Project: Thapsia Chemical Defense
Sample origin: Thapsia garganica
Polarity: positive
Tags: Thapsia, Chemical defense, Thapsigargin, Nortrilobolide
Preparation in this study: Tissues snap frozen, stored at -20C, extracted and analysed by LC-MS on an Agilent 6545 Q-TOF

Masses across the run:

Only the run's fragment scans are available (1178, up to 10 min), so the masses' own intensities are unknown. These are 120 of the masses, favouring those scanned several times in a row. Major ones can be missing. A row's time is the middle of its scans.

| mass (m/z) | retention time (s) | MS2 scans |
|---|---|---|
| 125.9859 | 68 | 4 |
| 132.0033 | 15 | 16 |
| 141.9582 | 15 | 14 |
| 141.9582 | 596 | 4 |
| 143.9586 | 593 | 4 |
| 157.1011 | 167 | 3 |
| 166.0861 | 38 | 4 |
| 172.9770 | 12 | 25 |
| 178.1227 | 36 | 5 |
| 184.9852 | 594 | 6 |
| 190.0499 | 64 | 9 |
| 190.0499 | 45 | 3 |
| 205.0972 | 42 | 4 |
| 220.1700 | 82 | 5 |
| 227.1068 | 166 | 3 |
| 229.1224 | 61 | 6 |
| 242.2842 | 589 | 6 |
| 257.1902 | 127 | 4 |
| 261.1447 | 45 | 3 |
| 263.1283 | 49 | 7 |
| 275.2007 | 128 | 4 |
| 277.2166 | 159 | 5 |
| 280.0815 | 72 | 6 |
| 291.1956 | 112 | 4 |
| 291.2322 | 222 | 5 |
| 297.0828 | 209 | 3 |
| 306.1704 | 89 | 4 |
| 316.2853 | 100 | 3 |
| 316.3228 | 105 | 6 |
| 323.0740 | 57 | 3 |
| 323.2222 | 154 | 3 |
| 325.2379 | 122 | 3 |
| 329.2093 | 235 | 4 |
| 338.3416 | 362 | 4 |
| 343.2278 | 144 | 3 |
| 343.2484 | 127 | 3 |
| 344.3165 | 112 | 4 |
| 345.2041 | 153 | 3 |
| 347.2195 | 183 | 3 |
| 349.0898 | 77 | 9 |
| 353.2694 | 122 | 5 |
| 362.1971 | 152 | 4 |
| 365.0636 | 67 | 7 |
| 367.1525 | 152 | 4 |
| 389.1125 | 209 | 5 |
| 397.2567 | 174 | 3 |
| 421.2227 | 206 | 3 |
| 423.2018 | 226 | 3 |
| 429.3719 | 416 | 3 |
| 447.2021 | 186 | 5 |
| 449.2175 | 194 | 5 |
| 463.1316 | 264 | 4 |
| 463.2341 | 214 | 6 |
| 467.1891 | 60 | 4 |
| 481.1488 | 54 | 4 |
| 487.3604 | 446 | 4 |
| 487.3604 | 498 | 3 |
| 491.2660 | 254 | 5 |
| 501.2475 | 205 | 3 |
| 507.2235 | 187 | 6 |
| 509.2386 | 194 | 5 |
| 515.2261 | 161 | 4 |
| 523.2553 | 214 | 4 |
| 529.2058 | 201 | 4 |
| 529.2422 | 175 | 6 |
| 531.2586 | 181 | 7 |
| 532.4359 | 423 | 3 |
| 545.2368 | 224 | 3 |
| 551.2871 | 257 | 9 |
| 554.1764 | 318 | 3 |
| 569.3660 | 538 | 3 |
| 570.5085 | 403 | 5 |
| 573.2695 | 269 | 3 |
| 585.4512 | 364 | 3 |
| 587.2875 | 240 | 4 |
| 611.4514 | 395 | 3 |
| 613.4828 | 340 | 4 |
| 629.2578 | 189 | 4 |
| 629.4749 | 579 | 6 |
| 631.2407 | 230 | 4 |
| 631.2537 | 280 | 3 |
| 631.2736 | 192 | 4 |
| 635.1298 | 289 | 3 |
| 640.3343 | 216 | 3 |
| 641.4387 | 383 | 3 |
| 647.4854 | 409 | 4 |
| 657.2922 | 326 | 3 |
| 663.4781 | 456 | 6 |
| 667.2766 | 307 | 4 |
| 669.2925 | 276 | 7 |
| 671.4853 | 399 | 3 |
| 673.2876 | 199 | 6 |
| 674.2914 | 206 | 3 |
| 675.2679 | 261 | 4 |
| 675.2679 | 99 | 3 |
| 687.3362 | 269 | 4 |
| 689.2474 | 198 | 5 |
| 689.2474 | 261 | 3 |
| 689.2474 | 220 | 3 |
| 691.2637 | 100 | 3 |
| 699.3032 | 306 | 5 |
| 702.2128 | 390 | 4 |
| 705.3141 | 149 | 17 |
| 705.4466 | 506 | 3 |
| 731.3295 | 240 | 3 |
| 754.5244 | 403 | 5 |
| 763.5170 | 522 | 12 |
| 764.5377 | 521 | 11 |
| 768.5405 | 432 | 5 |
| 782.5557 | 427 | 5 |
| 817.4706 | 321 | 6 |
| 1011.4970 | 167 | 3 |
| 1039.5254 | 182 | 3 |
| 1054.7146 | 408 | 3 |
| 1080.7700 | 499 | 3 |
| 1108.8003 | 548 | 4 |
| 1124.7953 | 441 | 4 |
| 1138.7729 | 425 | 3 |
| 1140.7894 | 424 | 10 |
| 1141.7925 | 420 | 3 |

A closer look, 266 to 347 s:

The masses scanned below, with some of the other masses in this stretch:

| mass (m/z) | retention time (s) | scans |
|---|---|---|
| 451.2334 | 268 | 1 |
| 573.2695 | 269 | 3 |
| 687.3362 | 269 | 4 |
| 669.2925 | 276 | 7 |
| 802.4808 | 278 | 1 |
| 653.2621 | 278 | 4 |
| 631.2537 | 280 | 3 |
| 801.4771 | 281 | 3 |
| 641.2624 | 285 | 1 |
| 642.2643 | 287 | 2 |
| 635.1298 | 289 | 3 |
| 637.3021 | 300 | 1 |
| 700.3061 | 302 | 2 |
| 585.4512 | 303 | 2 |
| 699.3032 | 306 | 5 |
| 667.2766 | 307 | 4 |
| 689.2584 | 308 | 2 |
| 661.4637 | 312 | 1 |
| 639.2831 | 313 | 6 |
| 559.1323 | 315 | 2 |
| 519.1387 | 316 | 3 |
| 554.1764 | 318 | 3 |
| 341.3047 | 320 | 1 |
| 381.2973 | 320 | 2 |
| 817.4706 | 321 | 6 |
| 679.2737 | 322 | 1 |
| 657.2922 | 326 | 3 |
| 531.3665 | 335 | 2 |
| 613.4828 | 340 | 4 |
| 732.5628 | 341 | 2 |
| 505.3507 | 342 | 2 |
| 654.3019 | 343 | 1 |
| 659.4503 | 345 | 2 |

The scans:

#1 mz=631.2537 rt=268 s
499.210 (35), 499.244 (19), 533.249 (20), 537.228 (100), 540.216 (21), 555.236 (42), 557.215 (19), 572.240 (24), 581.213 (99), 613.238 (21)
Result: Neutral losses: H2O to 613.238, C5H8O4 to 499.210.

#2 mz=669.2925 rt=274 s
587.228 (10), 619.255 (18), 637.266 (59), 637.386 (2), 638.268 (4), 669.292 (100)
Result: Tentative composition C37H41N4O8+. Estimated probability 0.64.
Peaks: m/z 587.228 C35H31N4O5+; m/z 619.255 C36H35N4O6+; m/z 637.266 C36H37N4O7+; m/z 669.292 C37H41N4O8+ precursor

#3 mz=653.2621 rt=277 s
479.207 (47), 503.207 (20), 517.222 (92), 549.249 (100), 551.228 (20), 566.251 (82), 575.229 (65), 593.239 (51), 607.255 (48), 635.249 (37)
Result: Tentative composition C36H37N4O8+. Estimated probability 0.55.
Peaks: m/z 551.228 C32H31N4O5+; m/z 575.229 C34H31N4O5+; m/z 593.239 C34H33N4O6+; m/z 607.255 C35H35N4O6+; m/z 635.249 C36H35N4O7+

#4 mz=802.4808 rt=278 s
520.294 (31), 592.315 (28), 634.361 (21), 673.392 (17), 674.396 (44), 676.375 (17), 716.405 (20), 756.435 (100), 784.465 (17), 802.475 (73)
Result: Neutral losses: H2O to 784.465, C2H6O to 756.435.

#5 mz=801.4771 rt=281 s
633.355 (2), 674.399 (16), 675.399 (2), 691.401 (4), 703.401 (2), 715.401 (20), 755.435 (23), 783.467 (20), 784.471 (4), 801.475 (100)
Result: Neutral losses: H2O to 783.467, C2H6O to 755.435.

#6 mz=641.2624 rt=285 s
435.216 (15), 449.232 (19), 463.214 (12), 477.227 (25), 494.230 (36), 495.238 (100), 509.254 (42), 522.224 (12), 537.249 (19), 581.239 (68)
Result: Neutral losses: C2H4O2 to 581.239. Formula candidates: C34H41O12+, score 0.10.

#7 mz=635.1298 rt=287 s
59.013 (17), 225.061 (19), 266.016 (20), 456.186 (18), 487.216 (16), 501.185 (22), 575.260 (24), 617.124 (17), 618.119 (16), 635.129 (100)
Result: Low-mass fragments fit 59.013 C2H3O2+.

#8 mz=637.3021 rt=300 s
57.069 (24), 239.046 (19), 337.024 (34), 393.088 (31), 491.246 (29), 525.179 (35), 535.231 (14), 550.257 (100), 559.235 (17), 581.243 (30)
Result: Tentative composition C23H46N6NaO13+. A better scan would help confirm this. Estimated probability 0.84.
Candidates for C23H46N6O13 [M+Na]+, with the chance of each: Neomycin, NCC1OC(OC2C(CO)OC(OC3C(O)C(N)CC(N)C3OC3OC(CN)C(O)C(O)C3N)C2O)C(N)C(O)C1O: 19%; other: 81%
Peaks: m/z 57.069 C4H9+

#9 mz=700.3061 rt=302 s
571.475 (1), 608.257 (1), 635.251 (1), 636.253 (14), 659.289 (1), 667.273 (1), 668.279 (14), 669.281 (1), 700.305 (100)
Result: Tentative composition C38H43N4O9+. The selected precursor is its M+1 isotope peak.

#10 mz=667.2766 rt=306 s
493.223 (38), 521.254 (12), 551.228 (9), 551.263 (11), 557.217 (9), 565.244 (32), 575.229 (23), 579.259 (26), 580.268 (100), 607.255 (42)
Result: C37H39N4O8+; most likely C37H38N4O8 as [M+H]+. No structure assigned. Estimated probability 0.90. Likely class: Tetrapyrroles and derivatives. A better scan would help confirm this.
Peaks: m/z 551.228 C32H31N4O5+; m/z 565.244 C33H33N4O5+; m/z 575.229 C34H31N4O5+; m/z 579.259 C34H35N4O5+; m/z 580.268 C36H38NO6+; m/z 607.255 C35H35N4O6+

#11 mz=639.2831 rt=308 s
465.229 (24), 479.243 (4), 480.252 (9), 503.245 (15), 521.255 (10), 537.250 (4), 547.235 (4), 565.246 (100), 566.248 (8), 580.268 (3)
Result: Tentative composition C36H39N4O7+. Estimated probability 0.61.
Peaks: m/z 480.252 C32H34NO3+; m/z 521.255 C32H33N4O3+; m/z 565.246 C33H33N4O5+

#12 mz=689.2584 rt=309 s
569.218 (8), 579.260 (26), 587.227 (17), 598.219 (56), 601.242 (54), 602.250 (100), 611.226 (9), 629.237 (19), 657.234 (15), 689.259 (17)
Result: Elutes with scan 10, and the two masses fit one molecule, C37H38N4O8, as [M+H]+ there and [M+Na]+ here. Going by this scan only: Neutral losses: CH4O to 657.234, C2H4O2 to 629.237. Formula candidates: C38H41O12+, score 0.17.

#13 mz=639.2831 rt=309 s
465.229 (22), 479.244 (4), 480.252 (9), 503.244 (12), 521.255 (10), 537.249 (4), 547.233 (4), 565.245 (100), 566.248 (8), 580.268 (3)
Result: Tentative composition C36H39N4O7+. Estimated probability 0.61.
Peaks: m/z 480.252 C32H34NO3+; m/z 565.245 C33H33N4O5+

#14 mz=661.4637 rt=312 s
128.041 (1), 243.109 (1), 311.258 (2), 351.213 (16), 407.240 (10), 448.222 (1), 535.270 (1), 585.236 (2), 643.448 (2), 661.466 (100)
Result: Neutral losses: H2O to 643.448.

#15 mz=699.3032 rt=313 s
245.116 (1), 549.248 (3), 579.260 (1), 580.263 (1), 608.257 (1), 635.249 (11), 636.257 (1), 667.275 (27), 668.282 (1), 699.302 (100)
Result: Tentative composition C38H43N4O9+. Estimated probability 0.52.
Candidates for C38H42N4O9 [M+H]+, with the chance of each: COC(=O)CCC1=C(CC(=O)OC)c2cc3[nH]c(cc4nc(cc5[nH]c(cc1n2)c(CCC(=O)OC)c5CC(=O)OC)C(C)(C)C4=O)c(C)c3C: 18%; COC(=O)CCC1=C(CC(=O)OC)c2cc3[nH]c(cc4nc(cc5[nH]c(cc1n2)c(CCC(=O)OC)c5CC(=O)OC)C(=O)C4(C)C)c(C)c3C: 11%; other: 71%
Peaks: m/z 635.249 C36H35N4O7+; m/z 667.275 C37H39N4O8+; m/z 699.302 C38H43N4O9+ precursor

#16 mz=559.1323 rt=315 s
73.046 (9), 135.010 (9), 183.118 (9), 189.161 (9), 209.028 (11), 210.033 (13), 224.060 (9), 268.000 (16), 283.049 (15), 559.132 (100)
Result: Unknown.

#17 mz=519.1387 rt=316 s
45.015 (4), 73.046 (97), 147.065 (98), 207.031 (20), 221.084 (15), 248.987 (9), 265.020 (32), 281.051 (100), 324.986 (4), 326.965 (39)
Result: Reads as siloxane background ion. Estimated probability 0.95.

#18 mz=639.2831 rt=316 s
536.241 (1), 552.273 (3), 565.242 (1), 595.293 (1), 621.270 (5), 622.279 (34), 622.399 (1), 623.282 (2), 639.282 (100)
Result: Tentative composition C36H39N4O7+. Estimated probability 0.51.
Candidates for C36H38N4O7 [M+H]+, with the chance of each: CCC1=C(C)C2=NC1=CC1=NC3=C(C4=NC(=CC5=NC(=C2)C(CC)=C5C)C(C)C4CCC(=O)OC)C(O)(C(=O)OC)OC(=O)C3=C1C (in silico): 8%; C=CC1=C(C)C2=NC1=CC1=NC(=CC3=NC4=C(C5=NC(=C2)C(C)C5CC(O)C(=O)OC)C(O)(C(=O)OC)C(O)C4=C3C)C(CC)=C1C (in silico): 3%; other: 89%
Peaks: m/z 552.273 C35H38NO5+; m/z 621.270 C36H37N4O6+; m/z 622.279 C36H38N4O6+•; m/z 639.282 C36H39N4O7+ precursor

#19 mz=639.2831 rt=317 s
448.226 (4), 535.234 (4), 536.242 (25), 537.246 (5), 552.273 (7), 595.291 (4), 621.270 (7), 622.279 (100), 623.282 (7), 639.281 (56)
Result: Tentative composition C36H39N4O7+. Estimated probability 0.51.
Candidates for C36H38N4O7 [M+H]+, with the chance of each: CCC1=C(C)C2=NC1=CC1=NC3=C(C4=NC(=CC5=NC(=C2)C(CC)=C5C)C(C)C4CCC(=O)OC)C(O)(C(=O)OC)OC(=O)C3=C1C (in silico): 8%; C=CC1=C(C)C2=NC1=CC1=NC(=CC3=NC4=C(C5=NC(=C2)C(C)C5CC(O)C(=O)OC)C(O)(C(=O)OC)C(O)C4=C3C)C(CC)=C1C (in silico): 3%; other: 89%
Peaks: m/z 535.234 C32H31N4O4+; m/z 536.242 C34H34NO5+; m/z 552.273 C35H38NO5+; m/z 621.270 C36H37N4O6+; m/z 622.279 C36H38N4O6+•; m/z 639.281 C36H39N4O7+ precursor

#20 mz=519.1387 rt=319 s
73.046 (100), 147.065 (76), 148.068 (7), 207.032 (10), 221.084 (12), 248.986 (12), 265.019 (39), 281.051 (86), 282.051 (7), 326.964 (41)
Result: Reads as siloxane background ion. Estimated probability 0.95.

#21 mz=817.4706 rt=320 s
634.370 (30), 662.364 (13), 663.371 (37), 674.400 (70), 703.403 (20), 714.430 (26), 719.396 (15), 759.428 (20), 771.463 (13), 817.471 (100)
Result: Tentative composition C43H70NaO13+. A better scan would help confirm this. Estimated probability 0.73.
Peaks: m/z 771.463 C42H68NaO11+; m/z 817.471 C43H70NaO13+ precursor

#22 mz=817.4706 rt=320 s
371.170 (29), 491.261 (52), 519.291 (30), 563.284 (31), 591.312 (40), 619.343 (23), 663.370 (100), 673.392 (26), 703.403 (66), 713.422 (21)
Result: Tentative composition C43H70NaO13+. A better scan would help confirm this. Estimated probability 0.74.
Peaks: m/z 371.170 C18H27O8+

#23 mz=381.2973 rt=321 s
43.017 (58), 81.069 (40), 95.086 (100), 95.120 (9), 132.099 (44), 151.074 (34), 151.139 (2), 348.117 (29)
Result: Probably MG 18:0, C21H42O4, as [M+Na]+. Another ion of the same compound would help confirm this. Estimated probability 0.89.
Peaks: m/z 43.017 C2H3O+; m/z 81.069 C6H9+; m/z 95.086 C7H11+

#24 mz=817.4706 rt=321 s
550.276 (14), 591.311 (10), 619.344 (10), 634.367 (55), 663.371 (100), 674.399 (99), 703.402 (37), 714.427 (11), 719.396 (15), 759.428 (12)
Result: Tentative composition C43H70NaO13+. A better scan would help confirm this. Estimated probability 0.71.

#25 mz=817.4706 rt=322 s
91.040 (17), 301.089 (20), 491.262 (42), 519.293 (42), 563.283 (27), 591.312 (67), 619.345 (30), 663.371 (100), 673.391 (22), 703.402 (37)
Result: Tentative composition C43H70NaO13+. A better scan would help confirm this. Estimated probability 0.76.
Peaks: m/z 91.040 C3H7O3+

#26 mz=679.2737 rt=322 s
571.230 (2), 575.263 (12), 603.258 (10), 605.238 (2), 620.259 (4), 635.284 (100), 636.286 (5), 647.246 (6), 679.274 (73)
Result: Tentative composition C36H40N4NaO8+. Estimated probability 0.50.
Candidates for C36H40N4O8 [M+Na]+, with the chance of each: Cc1c2[nH]c(c1CCC(=O)O)C=c1[nH]c(c(CCC(=O)O)c1C)=Cc1[nH]c(c(CCC(=O)O)c1C)C=c1[nH]c(c(CCC(=O)O)c1C)=C2: 8%; CCc1c(C)c2cc3[nH]c(cc4nc(c(CC(=O)OC)c5nc(cc1[nH]2)C(C)=C5C(=O)OC)C(CCC(=O)OC)C4C)c(C)c3C(=O)O: 4%; other: 88%
Peaks: m/z 635.284 C35H40N4NaO6+; m/z 647.246 C35H36N4NaO7+; m/z 679.274 C36H40N4NaO8+ precursor

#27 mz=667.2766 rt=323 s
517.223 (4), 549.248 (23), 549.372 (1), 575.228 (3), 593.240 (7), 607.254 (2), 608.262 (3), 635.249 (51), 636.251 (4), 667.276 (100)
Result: C37H39N4O8+; most likely C37H38N4O8 as [M+H]+. No structure assigned. Estimated probability 0.80. Likely class: Tetrapyrroles and derivatives.
Peaks: m/z 575.228 C34H31N4O5+; m/z 593.240 C34H33N4O6+; m/z 635.249 C36H35N4O7+; m/z 667.276 C37H39N4O8+ precursor

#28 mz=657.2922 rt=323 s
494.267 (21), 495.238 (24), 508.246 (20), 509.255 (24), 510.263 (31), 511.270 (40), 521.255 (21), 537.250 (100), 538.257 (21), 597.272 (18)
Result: C36H41N4O8+; most likely C36H40N4O8 as [M+H]+. No structure assigned. Estimated probability 0.71.
Peaks: m/z 494.267 C33H36NO3+; m/z 495.238 C30H31N4O3+; m/z 508.246 C33H34NO4+; m/z 510.263 C33H36NO4+; m/z 538.257 C34H36NO5+; m/z 597.272 C34H37N4O6+

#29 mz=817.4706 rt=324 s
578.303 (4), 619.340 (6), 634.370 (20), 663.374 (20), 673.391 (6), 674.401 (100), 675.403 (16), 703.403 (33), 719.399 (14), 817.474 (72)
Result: Tentative composition C43H70NaO13+. A better scan would help confirm this. Estimated probability 0.67.
Peaks: m/z 619.340 C32H52NaO10+; m/z 817.474 C43H70NaO13+ precursor

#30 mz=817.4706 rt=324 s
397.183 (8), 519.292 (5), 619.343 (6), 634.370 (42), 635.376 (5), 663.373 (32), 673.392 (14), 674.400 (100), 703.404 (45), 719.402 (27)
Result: Tentative composition C43H70NaO13+. A better scan would help confirm this. Estimated probability 0.69.
Peaks: m/z 719.402 C39H59O12+

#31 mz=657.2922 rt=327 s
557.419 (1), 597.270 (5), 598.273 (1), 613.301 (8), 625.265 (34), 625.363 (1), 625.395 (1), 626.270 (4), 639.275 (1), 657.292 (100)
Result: Tentative composition C36H41N4O8+. A better scan would help confirm this. Estimated probability 0.70.
Peaks: m/z 597.270 C34H37N4O6+; m/z 613.301 C35H41N4O6+; m/z 625.265 C35H37N4O7+; m/z 657.292 C36H41N4O8+ precursor

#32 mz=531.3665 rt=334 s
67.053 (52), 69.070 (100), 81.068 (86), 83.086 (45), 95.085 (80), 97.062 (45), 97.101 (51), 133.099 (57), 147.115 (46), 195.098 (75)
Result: Tentative composition C30H52NaO6+.
Peaks: m/z 67.053 C5H7+; m/z 69.070 C5H9+; m/z 83.086 C6H11+; m/z 95.085 C7H11+; m/z 97.062 C4H10NaO+; m/z 97.101 C7H13+; m/z 133.099 C10H13+; m/z 195.098 C9H16NaO3+

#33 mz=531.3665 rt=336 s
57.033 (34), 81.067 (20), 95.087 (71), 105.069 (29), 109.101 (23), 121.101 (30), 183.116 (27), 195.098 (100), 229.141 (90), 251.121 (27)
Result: Tentative composition C30H52NaO6+.
Peaks: m/z 57.033 C3H5O+; m/z 105.069 C8H9+; m/z 109.101 C8H13+; m/z 121.101 C9H13+; m/z 183.116 C14H15+; m/z 195.098 C9H16NaO3+

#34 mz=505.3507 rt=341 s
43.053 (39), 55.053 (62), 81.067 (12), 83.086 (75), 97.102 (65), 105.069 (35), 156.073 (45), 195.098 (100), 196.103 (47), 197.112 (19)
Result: Low-mass fragments fit 105.069 C8H9+, 97.102 C7H13+, 83.086 C6H11+, 43.053 C3H7+.

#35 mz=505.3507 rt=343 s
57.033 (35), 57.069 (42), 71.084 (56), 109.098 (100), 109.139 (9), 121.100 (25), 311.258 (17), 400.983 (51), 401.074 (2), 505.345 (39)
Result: Tentative composition C30H49O6+. A better scan would help confirm this. Estimated probability 0.77.
Peaks: m/z 57.033 C3H5O+; m/z 57.069 C4H9+; m/z 71.084 C5H11+; m/z 121.100 C9H13+; m/z 311.258 C19H35O3+; m/z 505.345 C30H49O6+ precursor

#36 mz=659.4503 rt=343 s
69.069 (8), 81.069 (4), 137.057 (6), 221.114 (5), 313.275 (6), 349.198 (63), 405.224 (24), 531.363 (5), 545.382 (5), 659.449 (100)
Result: Low-mass fragments fit 81.069 C6H9+, 69.069 C5H9+.

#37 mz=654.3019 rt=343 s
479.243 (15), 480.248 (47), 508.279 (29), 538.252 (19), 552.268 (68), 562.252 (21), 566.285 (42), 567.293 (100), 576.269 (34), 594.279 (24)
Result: Neutral losses: C2H4O2 to 594.279. Formula candidates: C34H44N3O10+, score 0.14.

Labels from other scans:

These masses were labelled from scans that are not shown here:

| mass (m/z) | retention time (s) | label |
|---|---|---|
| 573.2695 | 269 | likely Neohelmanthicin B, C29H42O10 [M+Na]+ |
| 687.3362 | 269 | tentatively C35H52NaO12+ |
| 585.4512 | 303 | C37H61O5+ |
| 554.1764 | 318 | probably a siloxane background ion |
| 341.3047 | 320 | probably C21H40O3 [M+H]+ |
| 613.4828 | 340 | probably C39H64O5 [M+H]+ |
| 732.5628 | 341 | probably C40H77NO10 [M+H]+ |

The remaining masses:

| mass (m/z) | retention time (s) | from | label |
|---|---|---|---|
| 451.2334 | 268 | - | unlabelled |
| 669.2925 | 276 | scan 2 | tentatively C37H41N4O8+ |
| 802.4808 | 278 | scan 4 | unlabelled |
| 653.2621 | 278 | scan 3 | tentatively C36H37N4O8+ |
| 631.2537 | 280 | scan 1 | unlabelled |
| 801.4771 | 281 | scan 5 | unlabelled |
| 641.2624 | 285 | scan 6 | unlabelled |
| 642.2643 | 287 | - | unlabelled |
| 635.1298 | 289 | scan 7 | unlabelled |
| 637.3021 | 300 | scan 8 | tentatively C23H46N6NaO13+ |
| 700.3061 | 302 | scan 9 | perhaps an isotope peak of C38H43N4O9+ |
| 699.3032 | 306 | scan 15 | tentatively C38H43N4O9+ |
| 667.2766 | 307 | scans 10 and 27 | probably C37H38N4O8 [M+H]+ |
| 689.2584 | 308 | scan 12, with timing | probably [M+Na]+ of the molecule that gives 667.2766 (C37H38N4O8) |
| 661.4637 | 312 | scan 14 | unlabelled |
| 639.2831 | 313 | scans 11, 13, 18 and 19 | tentatively C36H39N4O7+ |
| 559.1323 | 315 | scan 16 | unlabelled |
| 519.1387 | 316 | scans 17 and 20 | probably a siloxane background ion |
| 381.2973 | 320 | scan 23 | likely MG 18:0, C21H42O4 [M+Na]+ |
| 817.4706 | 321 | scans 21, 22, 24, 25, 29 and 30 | tentatively C43H70NaO13+ |
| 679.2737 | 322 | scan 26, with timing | probably [M+Na]+ of the molecule that gives 657.2922 (C36H40N4O8) |
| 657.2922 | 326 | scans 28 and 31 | probably C36H40N4O8 [M+H]+ |
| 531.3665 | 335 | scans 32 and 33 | tentatively C30H52NaO6+ |
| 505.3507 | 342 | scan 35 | tentatively C30H49O6+ |
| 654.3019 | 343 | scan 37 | unlabelled |
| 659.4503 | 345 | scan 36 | unlabelled |

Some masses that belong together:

- At 307 s, 2 masses probably come from one molecule, C37H38N4O8: 667.2766 [M+H]+ and 689.2584 [M+Na]+.
- At 326 s, 2 masses probably come from one molecule, C36H40N4O8: 657.2922 [M+H]+ and 679.2737 [M+Na]+.